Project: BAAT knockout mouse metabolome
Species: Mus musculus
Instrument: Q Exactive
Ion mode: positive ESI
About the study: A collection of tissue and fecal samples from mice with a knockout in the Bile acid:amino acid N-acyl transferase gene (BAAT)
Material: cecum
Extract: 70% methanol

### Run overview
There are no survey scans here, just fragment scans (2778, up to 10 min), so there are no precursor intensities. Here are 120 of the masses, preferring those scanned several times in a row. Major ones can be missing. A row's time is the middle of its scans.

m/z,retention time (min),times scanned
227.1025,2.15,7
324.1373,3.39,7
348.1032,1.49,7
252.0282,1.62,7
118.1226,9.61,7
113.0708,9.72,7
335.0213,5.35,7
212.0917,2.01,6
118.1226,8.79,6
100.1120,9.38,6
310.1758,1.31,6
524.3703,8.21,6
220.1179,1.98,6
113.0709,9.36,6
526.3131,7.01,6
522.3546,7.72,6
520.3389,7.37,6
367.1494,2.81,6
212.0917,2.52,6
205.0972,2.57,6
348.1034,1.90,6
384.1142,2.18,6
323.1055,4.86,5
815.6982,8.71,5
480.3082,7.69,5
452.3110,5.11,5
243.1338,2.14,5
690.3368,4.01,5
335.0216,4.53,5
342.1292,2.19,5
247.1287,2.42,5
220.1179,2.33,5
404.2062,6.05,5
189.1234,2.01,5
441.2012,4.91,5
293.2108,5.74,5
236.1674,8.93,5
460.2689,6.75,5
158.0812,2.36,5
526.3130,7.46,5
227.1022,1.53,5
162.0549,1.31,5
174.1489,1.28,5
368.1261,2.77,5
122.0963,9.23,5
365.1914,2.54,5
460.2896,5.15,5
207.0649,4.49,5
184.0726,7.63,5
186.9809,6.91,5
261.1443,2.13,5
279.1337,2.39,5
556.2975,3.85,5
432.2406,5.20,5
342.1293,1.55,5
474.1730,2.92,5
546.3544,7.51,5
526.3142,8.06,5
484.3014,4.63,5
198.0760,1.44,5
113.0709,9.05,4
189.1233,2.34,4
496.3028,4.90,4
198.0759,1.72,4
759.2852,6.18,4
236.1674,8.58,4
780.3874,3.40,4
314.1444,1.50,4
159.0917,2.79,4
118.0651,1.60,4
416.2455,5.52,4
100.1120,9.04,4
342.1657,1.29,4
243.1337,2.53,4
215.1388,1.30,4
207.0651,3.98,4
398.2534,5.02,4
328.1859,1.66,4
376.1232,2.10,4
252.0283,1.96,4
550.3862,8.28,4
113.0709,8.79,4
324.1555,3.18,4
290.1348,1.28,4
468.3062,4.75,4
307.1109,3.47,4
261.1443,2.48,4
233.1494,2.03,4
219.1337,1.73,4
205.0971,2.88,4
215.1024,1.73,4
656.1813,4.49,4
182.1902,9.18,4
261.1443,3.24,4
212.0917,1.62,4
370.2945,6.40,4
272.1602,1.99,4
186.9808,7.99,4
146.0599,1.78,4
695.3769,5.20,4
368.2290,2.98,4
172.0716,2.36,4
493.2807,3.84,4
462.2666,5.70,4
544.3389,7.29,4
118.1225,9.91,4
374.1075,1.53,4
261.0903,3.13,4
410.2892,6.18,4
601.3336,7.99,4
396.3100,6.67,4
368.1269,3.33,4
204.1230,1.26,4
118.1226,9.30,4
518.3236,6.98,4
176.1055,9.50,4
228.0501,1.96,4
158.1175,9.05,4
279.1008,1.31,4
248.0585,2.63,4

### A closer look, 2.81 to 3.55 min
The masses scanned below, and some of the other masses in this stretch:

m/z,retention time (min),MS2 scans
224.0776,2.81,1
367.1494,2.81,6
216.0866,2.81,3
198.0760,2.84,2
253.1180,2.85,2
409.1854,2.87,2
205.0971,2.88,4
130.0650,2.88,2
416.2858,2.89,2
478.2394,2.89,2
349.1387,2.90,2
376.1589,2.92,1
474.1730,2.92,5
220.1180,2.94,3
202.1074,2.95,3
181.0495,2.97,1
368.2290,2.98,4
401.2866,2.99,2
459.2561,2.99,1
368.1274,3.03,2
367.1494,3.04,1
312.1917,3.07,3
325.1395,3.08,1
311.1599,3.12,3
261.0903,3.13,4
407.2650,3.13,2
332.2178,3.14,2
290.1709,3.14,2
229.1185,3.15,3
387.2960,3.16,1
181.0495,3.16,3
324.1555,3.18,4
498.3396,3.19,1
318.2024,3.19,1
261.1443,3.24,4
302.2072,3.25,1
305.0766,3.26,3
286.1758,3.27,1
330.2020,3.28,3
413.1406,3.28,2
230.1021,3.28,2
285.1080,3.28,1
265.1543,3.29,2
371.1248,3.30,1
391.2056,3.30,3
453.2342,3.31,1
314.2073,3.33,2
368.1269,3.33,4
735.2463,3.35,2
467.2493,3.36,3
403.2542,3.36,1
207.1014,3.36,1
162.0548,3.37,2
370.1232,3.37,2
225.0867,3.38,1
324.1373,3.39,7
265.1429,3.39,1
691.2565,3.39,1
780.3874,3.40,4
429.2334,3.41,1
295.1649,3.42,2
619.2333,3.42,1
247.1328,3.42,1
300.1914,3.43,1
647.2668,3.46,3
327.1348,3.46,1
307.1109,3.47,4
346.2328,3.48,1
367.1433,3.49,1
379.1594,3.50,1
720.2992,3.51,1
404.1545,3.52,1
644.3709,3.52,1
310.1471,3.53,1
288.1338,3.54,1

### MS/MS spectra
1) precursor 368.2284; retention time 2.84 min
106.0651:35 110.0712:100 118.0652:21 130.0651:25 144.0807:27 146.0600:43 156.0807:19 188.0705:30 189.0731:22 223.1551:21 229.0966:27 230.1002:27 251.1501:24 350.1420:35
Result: Likely formula C17H29N5O4 ([M+H]+, ion C17H30N5O4+). A better scan would help confirm this.
Peak formulas, by exact mass: 106.0651 C7H8N+ | 110.0712 C5H8N3+ | 118.0652 C8H8N+ | 130.0651 C9H8N+ | 144.0807 C10H10N+ | 146.0600 C9H8NO+ | 156.0807 C11H10N+ | 188.0705 C11H10NO2+ | 223.1551 C11H19N4O+ | 230.1002 C8H14N4O4+• | 251.1501 C12H19N4O2+

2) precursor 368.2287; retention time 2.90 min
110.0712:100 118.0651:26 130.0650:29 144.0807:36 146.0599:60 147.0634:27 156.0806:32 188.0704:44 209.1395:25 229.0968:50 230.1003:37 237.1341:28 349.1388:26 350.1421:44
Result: Likely formula C17H29N5O4 ([M+H]+, ion C17H30N5O4+). A better scan would help confirm this.
Candidates for C17H29N5O4 [M+H]+, with the chance of each: CC(C)CC(NC(=O)C(NC(=O)C(N)Cc1cnc[nH]1)C(C)C)C(=O)O (0.10) | CCC(C)C(NC(=O)C(NC(=O)C(N)Cc1cnc[nH]1)C(C)C)C(=O)O (0.08) | none of these (0.82)
Peak formulas, by exact mass: 110.0712 C5H8N3+ | 118.0651 C8H8N+ | 130.0650 C9H8N+ | 144.0807 C10H10N+ | 146.0599 C9H8NO+ | 156.0806 C11H10N+ | 188.0704 C11H10NO2+ | 209.1395 C10H17N4O+ | 230.1003 C8H14N4O4+• | 237.1341 C11H17N4O2+

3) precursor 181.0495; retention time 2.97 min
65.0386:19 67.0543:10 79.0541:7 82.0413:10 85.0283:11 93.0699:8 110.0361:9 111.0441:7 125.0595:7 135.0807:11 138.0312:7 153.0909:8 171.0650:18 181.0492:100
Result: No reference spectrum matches. Formula: undetermined. Small ions: 125.0595 C7H9O2+, 111.0441 C6H7O2+, 93.0699 C7H9+, 85.0283 C4H5O2+, 79.0541 C6H7+, 67.0543 C5H7+, 65.0386 C5H5+.

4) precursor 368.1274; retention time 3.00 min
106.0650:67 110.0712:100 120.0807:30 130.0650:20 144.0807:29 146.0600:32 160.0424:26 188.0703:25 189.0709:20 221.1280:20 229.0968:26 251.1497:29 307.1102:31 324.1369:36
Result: Tentatively CC1(C)SC(C(NC(=O)C(N)c2ccccc2)C(=O)O)NC1C(=O)O or a related isomer (C16H21N3O5S, [M+H]+). A better scan would help confirm this.
Peak formulas, by exact mass: 106.0650 C7H8N+ | 110.0712 C5H8N3+ | 120.0807 C8H10N+ | 130.0650 C9H8N+ | 144.0807 C10H10N+ | 146.0600 C9H8NO+ | 160.0424 C6H10NO2S+ | 188.0703 C11H10NO2+ | 221.1280 C12H17N2O2+ | 229.0968 C13H13N2O2+ | 307.1102 C15H19N2O3S+ loss of CH3NO2 | 324.1369 C15H22N3O3S+ loss of CO2

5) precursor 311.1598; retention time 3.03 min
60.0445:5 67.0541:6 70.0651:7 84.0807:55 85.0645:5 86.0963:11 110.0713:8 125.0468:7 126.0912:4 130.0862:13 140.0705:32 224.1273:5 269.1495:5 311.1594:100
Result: Likely formula C15H22N2O5 ([M+H]+, ion C15H23N2O5+).
Peak formulas, by exact mass: 60.0445 C2H6NO+ | 67.0541 C5H7+ | 70.0651 C4H8N+ | 84.0807 C5H10N+ | 85.0645 C5H9O+ | 86.0963 C5H12N+ | 125.0468 C6H7NO2+• | 126.0912 C7H12NO+ | 130.0862 C6H12NO2+ | 140.0705 C7H10NO2+ | 224.1273 C12H18NO3+ loss of C3H5NO2 | 269.1495 C13H21N2O4+ loss of C2H2O | 311.1594 C15H23N2O5+ (precursor)

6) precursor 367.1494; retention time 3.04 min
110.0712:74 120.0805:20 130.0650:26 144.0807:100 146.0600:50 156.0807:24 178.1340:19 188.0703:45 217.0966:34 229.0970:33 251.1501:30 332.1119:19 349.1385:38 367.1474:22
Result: Tentatively 1-beta-D-Glucopyranosyl-L-tryptophan, NC(Cc1cn(C2OC(CO)C(O)C(O)C2O)c2ccccc12)C(=O)O or a related isomer (C17H22N2O7, [M+H]+).
Candidates for C17H22N2O7 [M+H]+, with the chance of each: 1-beta-D-Glucopyranosyl-L-tryptophan, NC(Cc1cn(C2OC(CO)C(O)C(O)C2O)c2ccccc12)C(=O)O (0.16) | Tryptophan 2-C-mannoside, NC(Cc1c(C2OC(CO)C(O)C(O)C2O)[nH]c2ccccc12)C(=O)O (0.05) | none of these (0.79)
Peak formulas, by exact mass: 120.0805 C8H10N+ | 130.0650 C9H8N+ | 144.0807 C10H10N+ | 146.0600 C9H8NO+ | 156.0807 C11H10N+ | 178.1340 C12H18O+• | 188.0703 C11H10NO2+ | 217.0966 C12H13N2O2+ | 229.0970 C13H13N2O2+ | 332.1119 C17H18NO6+ loss of H2O + NH3 | 349.1385 C17H21N2O6+ loss of H2O | 367.1474 C17H23N2O7+ (precursor)

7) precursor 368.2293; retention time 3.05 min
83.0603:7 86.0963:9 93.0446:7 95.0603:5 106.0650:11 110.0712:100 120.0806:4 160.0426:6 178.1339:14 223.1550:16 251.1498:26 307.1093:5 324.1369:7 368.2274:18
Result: Likely formula C17H29N5O4 ([M+H]+, ion C17H30N5O4+).
Candidates for C17H29N5O4 [M+H]+, with the chance of each: CC(C)CC(NC(=O)C(NC(=O)C(N)Cc1cnc[nH]1)C(C)C)C(=O)O (0.12) | CCC(C)C(NC(=O)C(NC(=O)C(N)Cc1cnc[nH]1)C(C)C)C(=O)O (0.09) | none of these (0.79)
Peak formulas, by exact mass: 83.0603 C4H7N2+ | 86.0963 C5H12N+ | 93.0446 C5H5N2+ | 95.0603 C5H7N2+ | 106.0650 C7H8N+ | 110.0712 C5H8N3+ | 120.0806 C8H10N+ | 178.1339 C10H16N3+ | 223.1550 C11H19N4O+ | 251.1498 C12H19N4O2+ | 368.2274 C17H30N5O4+ (precursor)

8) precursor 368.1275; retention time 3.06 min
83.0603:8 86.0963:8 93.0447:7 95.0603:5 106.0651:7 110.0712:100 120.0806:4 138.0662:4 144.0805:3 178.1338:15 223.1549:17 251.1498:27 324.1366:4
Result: Tentatively CC1(C)SC(C(NC(=O)C(N)c2ccccc2)C(=O)O)NC1C(=O)O or a related isomer (C16H21N3O5S, [M+H]+). Class: Carboxylic acids and derivatives. A better scan would help confirm this.
Peak formulas, by exact mass: 83.0603 C4H7N2+ | 86.0963 C5H12N+ | 93.0447 C5H5N2+ | 95.0603 C5H7N2+ | 106.0651 C7H8N+ | 110.0712 C5H8N3+ | 138.0662 C6H8N3O+ | 178.1338 C10H16N3+ | 324.1366 C15H22N3O3S+ loss of CO2

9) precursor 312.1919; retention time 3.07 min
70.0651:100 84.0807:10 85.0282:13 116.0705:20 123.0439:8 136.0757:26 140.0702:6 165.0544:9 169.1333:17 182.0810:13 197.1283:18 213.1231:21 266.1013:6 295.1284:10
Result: Likely Val-pro-pro, CC(C)C(N)C(=O)N1CCCC1C(=O)N1CCCC1C(=O)O or a close isomer (C15H25N3O4, [M+H]+).
Candidates for C15H25N3O4 [M+H]+, with the chance of each: Val-pro-pro, CC(C)C(N)C(=O)N1CCCC1C(=O)N1CCCC1C(=O)O (0.39) | CCCC(N)C(=O)N1CCCC1C(=O)N1CCCC1C(=O)O (in silico) (0.03) | none of these (0.58)
Peak formulas, by exact mass: 70.0651 C4H8N+ | 84.0807 C5H10N+ | 85.0282 C4H5O2+ | 116.0705 C5H10NO2+ | 123.0439 C7H7O2+ | 136.0757 C8H10NO+ | 140.0702 C7H10NO2+ | 165.0544 C9H9O3+ | 169.1333 C9H17N2O+ | 182.0810 C9H12NO3+ | 197.1283 C10H17N2O2+ | 213.1231 C10H17N2O3+ loss of C5H9NO

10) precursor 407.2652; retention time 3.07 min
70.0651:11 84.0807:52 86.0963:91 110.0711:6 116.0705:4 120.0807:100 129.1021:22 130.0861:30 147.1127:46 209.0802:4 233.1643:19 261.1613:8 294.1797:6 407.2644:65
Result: Tentatively phenylalanylleucyllysine, CC(C)CC(NC(=O)C(N)Cc1ccccc1)C(=O)NC(CCCCN)C(=O)O or a related isomer (C21H34N4O4, [M+H]+). Class: Polypeptides.
Peak formulas, by exact mass: 70.0651 C4H8N+ | 84.0807 C5H10N+ | 86.0963 C5H12N+ | 110.0711 C5H8N3+ | 116.0705 C5H10NO2+ | 120.0807 C8H10N+ | 129.1021 C6H13N2O+ | 130.0861 C6H12NO2+ | 147.1127 C6H15N2O2+ | 209.0802 C11H13O4+ | 233.1643 C14H21N2O+ | 407.2644 C21H35N4O4+ (precursor)

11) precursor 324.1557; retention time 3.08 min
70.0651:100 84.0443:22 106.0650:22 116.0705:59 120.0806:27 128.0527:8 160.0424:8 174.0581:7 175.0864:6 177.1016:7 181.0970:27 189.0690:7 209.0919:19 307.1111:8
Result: Tentative composition C15H22N3O5+. A better scan would help confirm this.
Candidates for C15H21N3O5 [M+H]+, with the chance of each: Ala-Ser-Phe, CC(N)C(=O)NC(CO)C(=O)NC(Cc1ccccc1)C(=O)O (0.41) | none of these (0.59)
Peak formulas, by exact mass: 70.0651 C4H8N+ | 84.0443 C4H6NO+ | 106.0650 C7H8N+ | 116.0705 C5H10NO2+ | 120.0806 C8H10N+ | 175.0864 C10H11N2O+ | 177.1016 C10H13N2O+ | 181.0970 C9H13N2O2+ | 209.0919 C10H13N2O3+

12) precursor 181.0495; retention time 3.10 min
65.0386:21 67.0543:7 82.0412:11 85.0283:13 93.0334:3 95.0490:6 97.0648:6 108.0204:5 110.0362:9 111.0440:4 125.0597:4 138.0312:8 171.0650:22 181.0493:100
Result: [M+H-H2O]+ of C9H10O5, probably Syringic acid, COc1cc(C(=O)O)cc(OC)c1O.
Candidates for C9H10O5 [M+H-H2O]+, with the chance of each: Syringic acid, COc1cc(C(=O)O)cc(OC)c1O (0.73) | 3-Hydroxy-4,5-dimethoxybenzoic acid, COc1cc(C(=O)O)cc(O)c1OC (0.05) | none of these (0.22)
Peak formulas, by exact mass: 65.0386 C5H5+ | 67.0543 C5H7+ | 85.0283 C4H5O2+ loss of C5H4O2 | 93.0334 C6H5O+ loss of C3H4O3 | 95.0490 C6H7O+ loss of C3H2O3 | 97.0648 C6H9O+ loss of C3O3 | 108.0204 C6H4O2+• | 110.0362 C6H6O2+• | 111.0440 C6H7O2+ loss of C3H2O2 | 125.0597 C7H9O2+ loss of C2O2 | 138.0312 C7H6O3+• | 181.0493 C9H9O4+ (precursor)

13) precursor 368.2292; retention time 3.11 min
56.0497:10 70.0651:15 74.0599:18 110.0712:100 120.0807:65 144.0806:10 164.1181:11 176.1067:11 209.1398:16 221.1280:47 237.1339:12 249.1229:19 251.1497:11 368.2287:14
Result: Likely formula C17H29N5O4 ([M+H]+, ion C17H30N5O4+).
Candidates for C17H29N5O4 [M+H]+, with the chance of each: CC(C)CC(NC(=O)C(NC(=O)C(N)Cc1cnc[nH]1)C(C)C)C(=O)O (0.12) | CCC(C)C(NC(=O)C(NC(=O)C(N)Cc1cnc[nH]1)C(C)C)C(=O)O (0.09) | none of these (0.79)
Peak formulas, by exact mass: 56.0497 C3H6N+ | 70.0651 C4H8N+ | 74.0599 C3H8NO+ | 110.0712 C5H8N3+ | 120.0807 C8H10N+ | 144.0806 C10H10N+ | 164.1181 C9H14N3+ | 176.1067 C11H14NO+ | 209.1398 C10H17N4O+ | 221.1280 C12H17N2O2+ | 237.1339 C11H17N4O2+ | 249.1229 C13H17N2O3+ | 251.1497 C12H19N4O2+ | 368.2287 C17H30N5O4+ (precursor)

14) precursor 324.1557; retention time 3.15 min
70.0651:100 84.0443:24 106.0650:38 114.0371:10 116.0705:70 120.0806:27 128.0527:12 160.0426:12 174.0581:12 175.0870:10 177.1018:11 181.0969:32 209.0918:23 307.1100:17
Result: Tentatively Ala-Ser-Phe, CC(N)C(=O)NC(CO)C(=O)NC(Cc1ccccc1)C(=O)O or a related isomer (C15H21N3O5, [M+H]+). A better scan would help confirm this.
Peak formulas, by exact mass: 70.0651 C4H8N+ | 84.0443 C4H6NO+ | 106.0650 C7H8N+ | 116.0705 C5H10NO2+ | 120.0806 C8H10N+ | 175.0870 C10H11N2O+ | 177.1018 C10H13N2O+ | 181.0969 C9H13N2O2+ | 209.0918 C10H13N2O3+

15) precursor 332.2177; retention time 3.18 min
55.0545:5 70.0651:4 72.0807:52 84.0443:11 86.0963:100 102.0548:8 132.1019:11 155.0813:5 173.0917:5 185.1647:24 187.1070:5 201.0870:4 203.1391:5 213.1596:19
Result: Likely formula C15H29N3O5 ([M+H]+, ion C15H30N3O5+). Class: Polypeptides.
Candidates for C15H29N3O5 [M+H]+, with the chance of each: Ile-Ile-Ser, CCC(C)C(N)C(=O)NC(C(=O)NC(CO)C(=O)O)C(C)CC (0.09) | Ile-Leu-Ser, CCC(C)C(N)C(=O)NC(CC(C)C)C(=O)NC(CO)C(=O)O (0.08) | Leu-Ile-Ser, CCC(C)C(NC(=O)C(N)CC(C)C)C(=O)NC(CO)C(=O)O (0.07) | Leu-Leu-Ser, CC(C)CC(N)C(=O)NC(CC(C)C)C(=O)NC(CO)C(=O)O (0.05) | none of these (0.71)
Peak formulas, by exact mass: 55.0545 C4H7+ | 70.0651 C4H8N+ | 72.0807 C4H10N+ | 84.0443 C4H6NO+ | 86.0963 C5H12N+ | 102.0548 C4H8NO2+ | 132.1019 C6H14NO2+ | 155.0813 C7H11N2O2+ | 173.0917 C7H13N2O3+ | 185.1647 C10H21N2O+ | 187.1070 C8H15N2O3+ | 201.0870 C8H13N2O4+ | 203.1391 C9H19N2O3+ | 213.1596 C11H21N2O2+

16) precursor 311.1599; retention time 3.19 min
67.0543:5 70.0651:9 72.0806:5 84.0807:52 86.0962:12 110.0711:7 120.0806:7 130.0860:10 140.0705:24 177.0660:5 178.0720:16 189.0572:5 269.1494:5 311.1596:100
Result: Likely formula C15H22N2O5 ([M+H]+, ion C15H23N2O5+).
Candidates for C15H22N2O5 [M+H]+, with the chance of each: COc1cn(CCCCC(NC(C)=O)C(=O)O)c(C)cc1=O (in silico) (0.07) | CCc1c(O)c(=O)ccn1CCCCC(NC(C)=O)C(=O)O (in silico) (0.03) | none of these (0.90)
Peak formulas, by exact mass: 67.0543 C5H7+ | 70.0651 C4H8N+ | 72.0806 C4H10N+ | 84.0807 C5H10N+ | 86.0962 C5H12N+ | 120.0806 C8H10N+ | 130.0860 C6H12NO2+ | 140.0705 C7H10NO2+ | 177.0660 C9H9N2O2+ | 269.1494 C13H21N2O4+ loss of C2H2O | 311.1596 C15H23N2O5+ (precursor)

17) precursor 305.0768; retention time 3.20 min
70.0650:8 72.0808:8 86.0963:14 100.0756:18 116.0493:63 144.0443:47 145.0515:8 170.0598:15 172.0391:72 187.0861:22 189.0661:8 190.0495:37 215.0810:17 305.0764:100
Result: Tentatively 2-(2-oxo-1,2-dihydroquinoline-4-carboxamido)succinic acid, O=C(O)CC(NC(=O)c1cc(O)nc2ccccc12)C(=O)O or a related isomer (C14H12N2O6, [M+H]+).
Candidates for C14H12N2O6 [M+H]+, with the chance of each: 2-(2-oxo-1,2-dihydroquinoline-4-carboxamido)succinic acid, O=C(O)CC(NC(=O)c1cc(O)nc2ccccc12)C(=O)O (0.17) | none of these (0.83)
Peak formulas, by exact mass: 70.0650 C4H8N+ | 116.0493 C8H6N+ | 144.0443 C9H6NO+ | 145.0515 C9H7NO+• | 170.0598 C11H8NO+ | 172.0391 C10H6NO2+ | 187.0861 C11H11N2O+ | 189.0661 C10H9N2O2+ | 190.0495 C10H8NO3+ | 215.0810 C12H11N2O2+ loss of C2H2O4 | 305.0764 C14H13N2O6+ (precursor)

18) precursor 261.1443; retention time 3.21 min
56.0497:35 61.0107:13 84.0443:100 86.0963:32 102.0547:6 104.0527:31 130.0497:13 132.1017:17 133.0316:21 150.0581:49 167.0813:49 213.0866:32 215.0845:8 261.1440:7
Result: Tentatively gamma-Glutamylleucine, CC(C)CC(NC(=O)CCC(N)C(=O)O)C(=O)O or a related isomer (C11H20N2O5, [M+H]+).
Candidates for C11H20N2O5 [M+H]+, with the chance of each: gamma-Glutamylleucine, CC(C)CC(NC(=O)CCC(N)C(=O)O)C(=O)O (0.06) | Leu-Glu, CC(C)CC(N)C(=O)NC(CCC(=O)O)C(=O)O (0.05) | none of these (0.89)
Peak formulas, by exact mass: 56.0497 C3H6N+ | 84.0443 C4H6NO+ | 86.0963 C5H12N+ | 102.0547 C4H8NO2+ | 130.0497 C5H8NO3+ | 132.1017 C6H14NO2+ | 167.0813 C8H11N2O2+ | 213.0866 C9H13N2O4+ | 261.1440 C11H21N2O5+ (precursor)

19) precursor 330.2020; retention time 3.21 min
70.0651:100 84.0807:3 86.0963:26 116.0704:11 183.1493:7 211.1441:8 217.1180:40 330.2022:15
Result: Tentatively Ile-Pro-Thr, CCC(C)C(N)C(=O)N1CCCC1C(=O)NC(C(=O)O)C(C)O or a related isomer (C15H27N3O5, [M+H]+). Class: Carboxylic acids and derivatives.
Peak formulas, by exact mass: 70.0651 C4H8N+ | 86.0963 C5H12N+ | 116.0704 C5H10NO2+ | 183.1493 C10H19N2O+ | 211.1441 C11H19N2O2+ | 217.1180 C9H17N2O4+ | 330.2022 C15H28N3O5+ (precursor)

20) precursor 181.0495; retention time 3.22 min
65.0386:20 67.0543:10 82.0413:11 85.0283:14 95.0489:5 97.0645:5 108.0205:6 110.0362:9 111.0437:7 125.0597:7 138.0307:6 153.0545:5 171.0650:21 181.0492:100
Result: [M+H-H2O]+ of C9H10O5, probably Syringic acid, COc1cc(C(=O)O)cc(OC)c1O.
Candidates for C9H10O5 [M+H-H2O]+, with the chance of each: Syringic acid, COc1cc(C(=O)O)cc(OC)c1O (0.73) | 3-Hydroxy-4,5-dimethoxybenzoic acid, COc1cc(C(=O)O)cc(O)c1OC (0.05) | none of these (0.22)
Peak formulas, by exact mass: 65.0386 C5H5+ | 67.0543 C5H7+ | 85.0283 C4H5O2+ loss of C5H4O2 | 95.0489 C6H7O+ loss of C3H2O3 | 97.0645 C6H9O+ loss of C3O3 | 108.0205 C6H4O2+• | 110.0362 C6H6O2+• | 111.0437 C6H7O2+ loss of C3H2O2 | 125.0597 C7H9O2+ loss of C2O2 | 138.0307 C7H6O3+• | 153.0545 C8H9O3+ loss of CO | 181.0492 C9H9O4+ (precursor)

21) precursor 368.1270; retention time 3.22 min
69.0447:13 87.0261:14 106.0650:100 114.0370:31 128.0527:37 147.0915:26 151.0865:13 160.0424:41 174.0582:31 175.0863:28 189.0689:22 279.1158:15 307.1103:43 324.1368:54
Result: Tentatively CC1(C)SC(C(NC(=O)C(N)c2ccccc2)C(=O)O)NC1C(=O)O or a related isomer (C16H21N3O5S, [M+H]+). Class: Carboxylic acids and derivatives.
Peak formulas, by exact mass: 69.0447 C3H5N2+ | 87.0261 C4H7S+ | 106.0650 C7H8N+ | 114.0370 C5H8NS+ | 128.0527 C6H10NS+ | 147.0915 C9H11N2+ | 151.0865 C8H11N2O+ | 160.0424 C6H10NO2S+ | 174.0582 C7H12NO2S+ | 175.0863 C10H11N2O+ | 279.1158 C14H19N2O2S+ loss of C2H3NO3 | 307.1103 C15H19N2O3S+ loss of CH3NO2 | 324.1368 C15H22N3O3S+ loss of CO2

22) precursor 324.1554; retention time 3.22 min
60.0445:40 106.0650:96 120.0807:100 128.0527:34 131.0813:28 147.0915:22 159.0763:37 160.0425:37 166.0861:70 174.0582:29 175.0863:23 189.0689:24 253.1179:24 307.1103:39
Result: Tentatively Ala-Ser-Phe, CC(N)C(=O)NC(CO)C(=O)NC(Cc1ccccc1)C(=O)O or a related isomer (C15H21N3O5, [M+H]+). A better scan would help confirm this.
Peak formulas, by exact mass: 60.0445 C2H6NO+ | 106.0650 C7H8N+ | 120.0807 C8H10N+ | 131.0813 C5H11N2O2+ | 147.0915 C9H11N2+ | 159.0763 C6H11N2O3+ | 166.0861 C9H12NO2+ | 175.0863 C10H11N2O+ | 253.1179 C12H17N2O4+ loss of C3H5NO

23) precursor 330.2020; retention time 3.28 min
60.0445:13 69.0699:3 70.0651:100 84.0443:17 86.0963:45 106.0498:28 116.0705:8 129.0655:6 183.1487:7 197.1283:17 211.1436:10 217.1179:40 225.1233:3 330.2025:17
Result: Tentatively Ile-Pro-Thr, CCC(C)C(N)C(=O)N1CCCC1C(=O)NC(C(=O)O)C(C)O or a related isomer (C15H27N3O5, [M+H]+). Class: Carboxylic acids and derivatives.
Peak formulas, by exact mass: 60.0445 C2H6NO+ | 70.0651 C4H8N+ | 84.0443 C4H6NO+ | 86.0963 C5H12N+ | 106.0498 C3H8NO3+ | 116.0705 C5H10NO2+ | 129.0655 C5H9N2O2+ | 183.1487 C10H19N2O+ | 197.1283 C10H17N2O2+ | 211.1436 C11H19N2O2+ | 217.1179 C9H17N2O4+ | 330.2025 C15H28N3O5+ (precursor)

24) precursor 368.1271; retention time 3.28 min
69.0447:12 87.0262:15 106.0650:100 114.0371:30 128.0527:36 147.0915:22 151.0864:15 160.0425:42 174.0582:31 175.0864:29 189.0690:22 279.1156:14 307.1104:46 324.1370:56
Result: Tentatively CC1(C)SC(C(NC(=O)C(N)c2ccccc2)C(=O)O)NC1C(=O)O or a related isomer (C16H21N3O5S, [M+H]+).
Peak formulas, by exact mass: 69.0447 C3H5N2+ | 87.0262 C4H7S+ | 106.0650 C7H8N+ | 114.0371 C5H8NS+ | 128.0527 C6H10NS+ | 147.0915 C9H11N2+ | 151.0864 C8H11N2O+ | 160.0425 C6H10NO2S+ | 174.0582 C7H12NO2S+ | 175.0864 C10H11N2O+ | 279.1156 C14H19N2O2S+ loss of C2H3NO3 | 307.1104 C15H19N2O3S+ loss of CH3NO2 | 324.1370 C15H22N3O3S+ loss of CO2

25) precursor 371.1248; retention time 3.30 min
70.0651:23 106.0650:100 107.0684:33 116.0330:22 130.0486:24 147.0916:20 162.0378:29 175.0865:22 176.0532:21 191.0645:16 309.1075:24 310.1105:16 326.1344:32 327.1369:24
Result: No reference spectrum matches. Formula: undetermined. Small ions: 147.0916 C9H11N2+, 106.0650 C7H8N+, 70.0651 C4H8N+. Often a marker: 70.0651 (proline immonium); isomers are possible.

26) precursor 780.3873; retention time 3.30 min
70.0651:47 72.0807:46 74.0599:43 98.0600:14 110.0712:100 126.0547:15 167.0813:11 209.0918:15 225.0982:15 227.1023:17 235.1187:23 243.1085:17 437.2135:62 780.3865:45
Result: Tentative composition C34H54N9O12+.
Candidates for C34H53N9O12 [M+H]+, with the chance of each: CC(=O)NC(C(=O)NC(C(=O)NC(C(=O)N1CCCC1C(=O)N1CCCC1C(=O)NC(Cc1cnc[nH]1)C(=O)NC(CO)C(=O)O)C(C)C)C(C)O)C(C)O (in silico) (0.14) | none of these (0.86)
Peak formulas, by exact mass: 70.0651 C4H8N+ | 72.0807 C4H10N+ | 74.0599 C3H8NO+ | 98.0600 C5H8NO+ | 110.0712 C5H8N3+ | 126.0547 C6H8NO2+ | 167.0813 C8H11N2O2+ | 209.0918 C10H13N2O3+ | 225.0982 C9H13N4O3+ | 227.1023 C10H15N2O4+ | 235.1187 C11H15N4O2+ | 243.1085 C9H15N4O4+ | 780.3865 C34H54N9O12+ (precursor)

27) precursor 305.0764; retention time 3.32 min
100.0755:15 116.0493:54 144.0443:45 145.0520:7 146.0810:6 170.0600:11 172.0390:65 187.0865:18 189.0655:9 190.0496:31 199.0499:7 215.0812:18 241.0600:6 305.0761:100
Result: Tentatively 2-(2-oxo-1,2-dihydroquinoline-4-carboxamido)succinic acid, O=C(O)CC(NC(=O)c1cc(O)nc2ccccc12)C(=O)O or a related isomer (C14H12N2O6, [M+H]+).
Candidates for C14H12N2O6 [M+H]+, with the chance of each: 2-(2-oxo-1,2-dihydroquinoline-4-carboxamido)succinic acid, O=C(O)CC(NC(=O)c1cc(O)nc2ccccc12)C(=O)O (0.17) | none of these (0.83)
Peak formulas, by exact mass: 116.0493 C8H6N+ | 144.0443 C9H6NO+ | 145.0520 C9H7NO+• | 170.0600 C11H8NO+ | 172.0390 C10H6NO2+ | 187.0865 C11H11N2O+ | 189.0655 C10H9N2O2+ | 190.0496 C10H8NO3+ | 199.0499 C11H7N2O2+ | 215.0812 C12H11N2O2+ loss of C2H2O4 | 241.0600 C13H9N2O3+ loss of CH2O2 + H2O | 305.0761 C14H13N2O6+ (precursor)

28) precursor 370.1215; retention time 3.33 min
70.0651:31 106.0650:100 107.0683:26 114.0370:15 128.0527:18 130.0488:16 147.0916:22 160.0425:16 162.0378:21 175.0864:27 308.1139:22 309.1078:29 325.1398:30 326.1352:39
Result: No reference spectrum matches. Formula: undetermined. Small ions: 147.0916 C9H11N2+, 106.0650 C7H8N+, 70.0651 C4H8N+. Often a marker: 70.0651 (proline immonium); isomers are possible.

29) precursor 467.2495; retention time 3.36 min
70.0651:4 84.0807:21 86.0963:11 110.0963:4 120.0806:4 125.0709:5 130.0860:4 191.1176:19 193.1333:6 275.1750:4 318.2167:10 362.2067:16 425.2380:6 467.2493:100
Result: Tentative composition C22H35N4O7+.
Candidates for C22H34N4O7 [M+H]+, with the chance of each: CC(=O)NC(CCCCN=c1ccn(CCCCC(NC(C)=O)C(=O)O)c(C)c1O)C(=O)O (0.11) | none of these (0.89)
Peak formulas, by exact mass: 70.0651 C4H8N+ | 84.0807 C5H10N+ | 86.0963 C5H12N+ | 110.0963 C7H12N+ | 120.0806 C8H10N+ | 125.0709 C6H9N2O+ | 130.0860 C6H12NO2+ | 191.1176 C11H15N2O+ | 193.1333 C11H17N2O+ | 275.1750 C16H23N2O2+ | 318.2167 C18H28N3O2+ | 362.2067 C19H28N3O4+ | 425.2380 C20H33N4O6+ loss of C2H2O | 467.2493 C22H35N4O7+ (precursor)

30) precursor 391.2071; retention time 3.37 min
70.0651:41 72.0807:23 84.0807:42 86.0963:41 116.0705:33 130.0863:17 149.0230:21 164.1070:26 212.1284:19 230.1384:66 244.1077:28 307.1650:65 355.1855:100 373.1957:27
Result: Likely formula C17H30N2O8 ([M+H]+, ion C17H31N2O8+). Class: Carboxylic acids and derivatives. A better scan would help confirm this.
Candidates for C17H30N2O8 [M+H]+, with the chance of each: CC(C)CC(NCC(=O)C(O)C(O)C(O)CO)C(=O)N1CCCC1C(=O)O (in silico) (0.12) | none of these (0.88)
Peak formulas, by exact mass: 70.0651 C4H8N+ | 72.0807 C4H10N+ | 84.0807 C5H10N+ | 86.0963 C5H12N+ | 116.0705 C5H10NO2+ | 130.0863 C6H12NO2+ | 149.0230 C8H5O3+ | 164.1070 C10H14NO+ | 212.1284 C11H18NO3+ | 230.1384 C11H20NO4+ | 307.1650 C16H23N2O4+ | 355.1855 C17H27N2O6+ loss of 2 H2O | 373.1957 C17H29N2O7+ loss of H2O

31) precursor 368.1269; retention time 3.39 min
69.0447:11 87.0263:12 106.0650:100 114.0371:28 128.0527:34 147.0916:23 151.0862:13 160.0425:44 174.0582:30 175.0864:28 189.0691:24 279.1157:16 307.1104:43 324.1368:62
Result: Tentatively CC1(C)SC(C(NC(=O)C(N)c2ccccc2)C(=O)O)NC1C(=O)O or a related isomer (C16H21N3O5S, [M+H]+).
Peak formulas, by exact mass: 69.0447 C3H5N2+ | 87.0263 C4H7S+ | 106.0650 C7H8N+ | 114.0371 C5H8NS+ | 128.0527 C6H10NS+ | 147.0916 C9H11N2+ | 151.0862 C8H11N2O+ | 160.0425 C6H10NO2S+ | 174.0582 C7H12NO2S+ | 175.0864 C10H11N2O+ | 279.1157 C14H19N2O2S+ loss of C2H3NO3 | 307.1104 C15H19N2O3S+ loss of CH3NO2 | 324.1368 C15H22N3O3S+ loss of CO2

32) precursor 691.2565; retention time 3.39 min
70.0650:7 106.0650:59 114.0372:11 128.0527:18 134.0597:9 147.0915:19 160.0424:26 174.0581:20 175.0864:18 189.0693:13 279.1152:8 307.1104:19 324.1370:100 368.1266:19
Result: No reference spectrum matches. Formula: undetermined. Small ions: 147.0915 C9H11N2+, 106.0650 C7H8N+, 70.0650 C4H8N+.

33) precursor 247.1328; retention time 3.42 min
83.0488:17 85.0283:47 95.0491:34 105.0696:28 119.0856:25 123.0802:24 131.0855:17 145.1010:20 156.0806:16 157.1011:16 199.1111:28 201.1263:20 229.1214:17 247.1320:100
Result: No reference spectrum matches. Formula: undetermined. Neutral losses: H2O to 229.1214, CH2O2 to 201.1263. Small ions: 157.1011 C12H13+, 145.1010 C11H13+, 131.0855 C10H11+, 123.0802 C8H11O+, 119.0856 C9H11+, 105.0696 C8H9+, 95.0491 C6H7O+, 85.0283 C4H5O2+, 83.0488 C5H7O+.

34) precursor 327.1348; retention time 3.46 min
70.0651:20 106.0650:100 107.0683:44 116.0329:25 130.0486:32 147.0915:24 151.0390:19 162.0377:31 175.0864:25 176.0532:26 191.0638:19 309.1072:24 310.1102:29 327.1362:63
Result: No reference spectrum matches. Formula: undetermined. Small ions: 147.0915 C9H11N2+, 106.0650 C7H8N+, 70.0651 C4H8N+. Often a marker: 70.0651 (proline immonium); isomers are possible.

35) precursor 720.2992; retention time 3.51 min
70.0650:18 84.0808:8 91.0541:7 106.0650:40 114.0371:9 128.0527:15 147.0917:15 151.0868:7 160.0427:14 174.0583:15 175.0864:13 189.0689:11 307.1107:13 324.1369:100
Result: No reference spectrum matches. Formula: undetermined. Small ions: 151.0868 C8H11N2O+, 147.0917 C9H11N2+, 106.0650 C7H8N+, 91.0541 C7H7+, 84.0808 C5H10N+, 70.0650 C4H8N+. Often a marker: 70.0650 (proline immonium); isomers are possible.

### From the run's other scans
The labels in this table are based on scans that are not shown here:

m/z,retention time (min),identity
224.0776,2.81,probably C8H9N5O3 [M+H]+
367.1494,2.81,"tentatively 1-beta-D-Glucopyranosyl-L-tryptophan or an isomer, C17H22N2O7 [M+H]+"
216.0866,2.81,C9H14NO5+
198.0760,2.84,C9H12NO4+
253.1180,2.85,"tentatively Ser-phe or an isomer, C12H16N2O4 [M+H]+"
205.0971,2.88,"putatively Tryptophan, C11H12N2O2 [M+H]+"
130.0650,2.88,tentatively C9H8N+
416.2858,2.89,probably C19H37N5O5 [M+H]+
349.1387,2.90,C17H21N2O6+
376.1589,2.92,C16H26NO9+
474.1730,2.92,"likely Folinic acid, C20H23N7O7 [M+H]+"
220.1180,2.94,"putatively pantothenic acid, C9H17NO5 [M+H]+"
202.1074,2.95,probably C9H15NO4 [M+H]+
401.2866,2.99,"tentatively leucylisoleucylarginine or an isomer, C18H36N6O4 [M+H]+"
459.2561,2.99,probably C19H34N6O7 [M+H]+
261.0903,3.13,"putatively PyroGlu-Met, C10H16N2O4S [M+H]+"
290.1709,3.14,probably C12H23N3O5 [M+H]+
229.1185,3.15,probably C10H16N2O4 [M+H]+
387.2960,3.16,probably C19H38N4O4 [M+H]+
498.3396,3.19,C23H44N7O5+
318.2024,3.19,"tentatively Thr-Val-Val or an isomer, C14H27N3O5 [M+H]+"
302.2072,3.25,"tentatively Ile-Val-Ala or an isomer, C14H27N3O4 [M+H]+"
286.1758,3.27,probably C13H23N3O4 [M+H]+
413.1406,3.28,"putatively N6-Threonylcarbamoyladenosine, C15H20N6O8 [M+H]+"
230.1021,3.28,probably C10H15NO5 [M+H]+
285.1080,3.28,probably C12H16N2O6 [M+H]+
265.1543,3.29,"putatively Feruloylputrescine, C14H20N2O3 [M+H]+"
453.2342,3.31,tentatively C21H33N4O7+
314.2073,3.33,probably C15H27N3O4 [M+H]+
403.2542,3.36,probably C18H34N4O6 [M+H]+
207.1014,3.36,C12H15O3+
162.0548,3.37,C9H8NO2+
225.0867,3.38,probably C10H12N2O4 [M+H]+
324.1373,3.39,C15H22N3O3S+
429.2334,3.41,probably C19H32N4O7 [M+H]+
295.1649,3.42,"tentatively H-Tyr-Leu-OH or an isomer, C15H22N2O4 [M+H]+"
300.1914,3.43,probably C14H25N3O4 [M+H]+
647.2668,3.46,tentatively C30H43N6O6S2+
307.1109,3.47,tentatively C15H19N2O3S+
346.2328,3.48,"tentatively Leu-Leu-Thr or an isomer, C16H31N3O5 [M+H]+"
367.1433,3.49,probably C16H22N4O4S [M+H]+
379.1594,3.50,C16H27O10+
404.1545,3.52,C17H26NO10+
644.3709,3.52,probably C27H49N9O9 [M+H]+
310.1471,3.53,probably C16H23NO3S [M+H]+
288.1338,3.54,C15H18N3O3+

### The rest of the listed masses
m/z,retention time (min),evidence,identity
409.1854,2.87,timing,probably [2M+H]+ of the molecule that gives 205.0971 (putatively Tryptophan)
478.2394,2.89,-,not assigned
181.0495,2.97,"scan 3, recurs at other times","not assigned (perhaps background, or a peak's tail)"
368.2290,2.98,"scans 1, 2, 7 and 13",probably C17H29N5O4 [M+H]+
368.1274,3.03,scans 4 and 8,"tentatively CC1(C)SC(C(NC(=O)C(N)c2ccccc2)C(=O)O)NC1C(=O)O or an isomer, C16H21N3O5S [M+H]+"
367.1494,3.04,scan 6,"tentatively 1-beta-D-Glucopyranosyl-L-tryptophan or an isomer, C17H22N2O7 [M+H]+"
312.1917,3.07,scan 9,"likely Val-pro-pro or an isomer, C15H25N3O4 [M+H]+"
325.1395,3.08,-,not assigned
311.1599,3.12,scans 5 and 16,probably C15H22N2O5 [M+H]+
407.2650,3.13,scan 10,"tentatively phenylalanylleucyllysine or an isomer, C21H34N4O4 [M+H]+"
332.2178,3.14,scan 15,probably C15H29N3O5 [M+H]+
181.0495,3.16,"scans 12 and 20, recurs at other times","likely Syringic acid, C9H10O5 [M+H-H2O]+ (perhaps background, or a peak's tail)"
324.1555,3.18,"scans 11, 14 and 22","tentatively Ala-Ser-Phe or an isomer, C15H21N3O5 [M+H]+"
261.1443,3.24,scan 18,"tentatively gamma-Glutamylleucine or an isomer, C11H20N2O5 [M+H]+"
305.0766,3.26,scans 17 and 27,"tentatively 2-(2-oxo-1,2-dihydroquinoline-4-carboxamido)succinic acid or an isomer, C14H12N2O6 [M+H]+"
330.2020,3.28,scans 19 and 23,"tentatively Ile-Pro-Thr or an isomer, C15H27N3O5 [M+H]+"
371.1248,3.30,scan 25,not assigned
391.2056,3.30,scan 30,probably C17H30N2O8 [M+H]+
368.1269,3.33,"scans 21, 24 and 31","tentatively CC1(C)SC(C(NC(=O)C(N)c2ccccc2)C(=O)O)NC1C(=O)O or an isomer, C16H21N3O5S [M+H]+"
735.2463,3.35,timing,probably [2M+H]+ of the molecule that gives 368.1269 (C16H21N3O5S)
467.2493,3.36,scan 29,tentatively C22H35N4O7+
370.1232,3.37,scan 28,not assigned
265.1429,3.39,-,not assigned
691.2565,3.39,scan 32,not assigned
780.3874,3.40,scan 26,tentatively C34H54N9O12+
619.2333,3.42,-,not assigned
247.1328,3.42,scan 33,not assigned
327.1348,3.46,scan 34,not assigned
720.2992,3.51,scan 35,not assigned

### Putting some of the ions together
- At 2.88 min, 2 masses probably come from one molecule, putatively Tryptophan (C11H12N2O2): 205.0971 [M+H]+ and 409.1854 [2M+H]+.
- At 3.33 min, 2 masses probably come from one molecule, tentatively CC1(C)SC(C(NC(=O)C(N)c2ccccc2)C(=O)O)NC1C(=O)O or an isomer (C16H21N3O5S): 368.1269 [M+H]+ and 735.2463 [2M+H]+.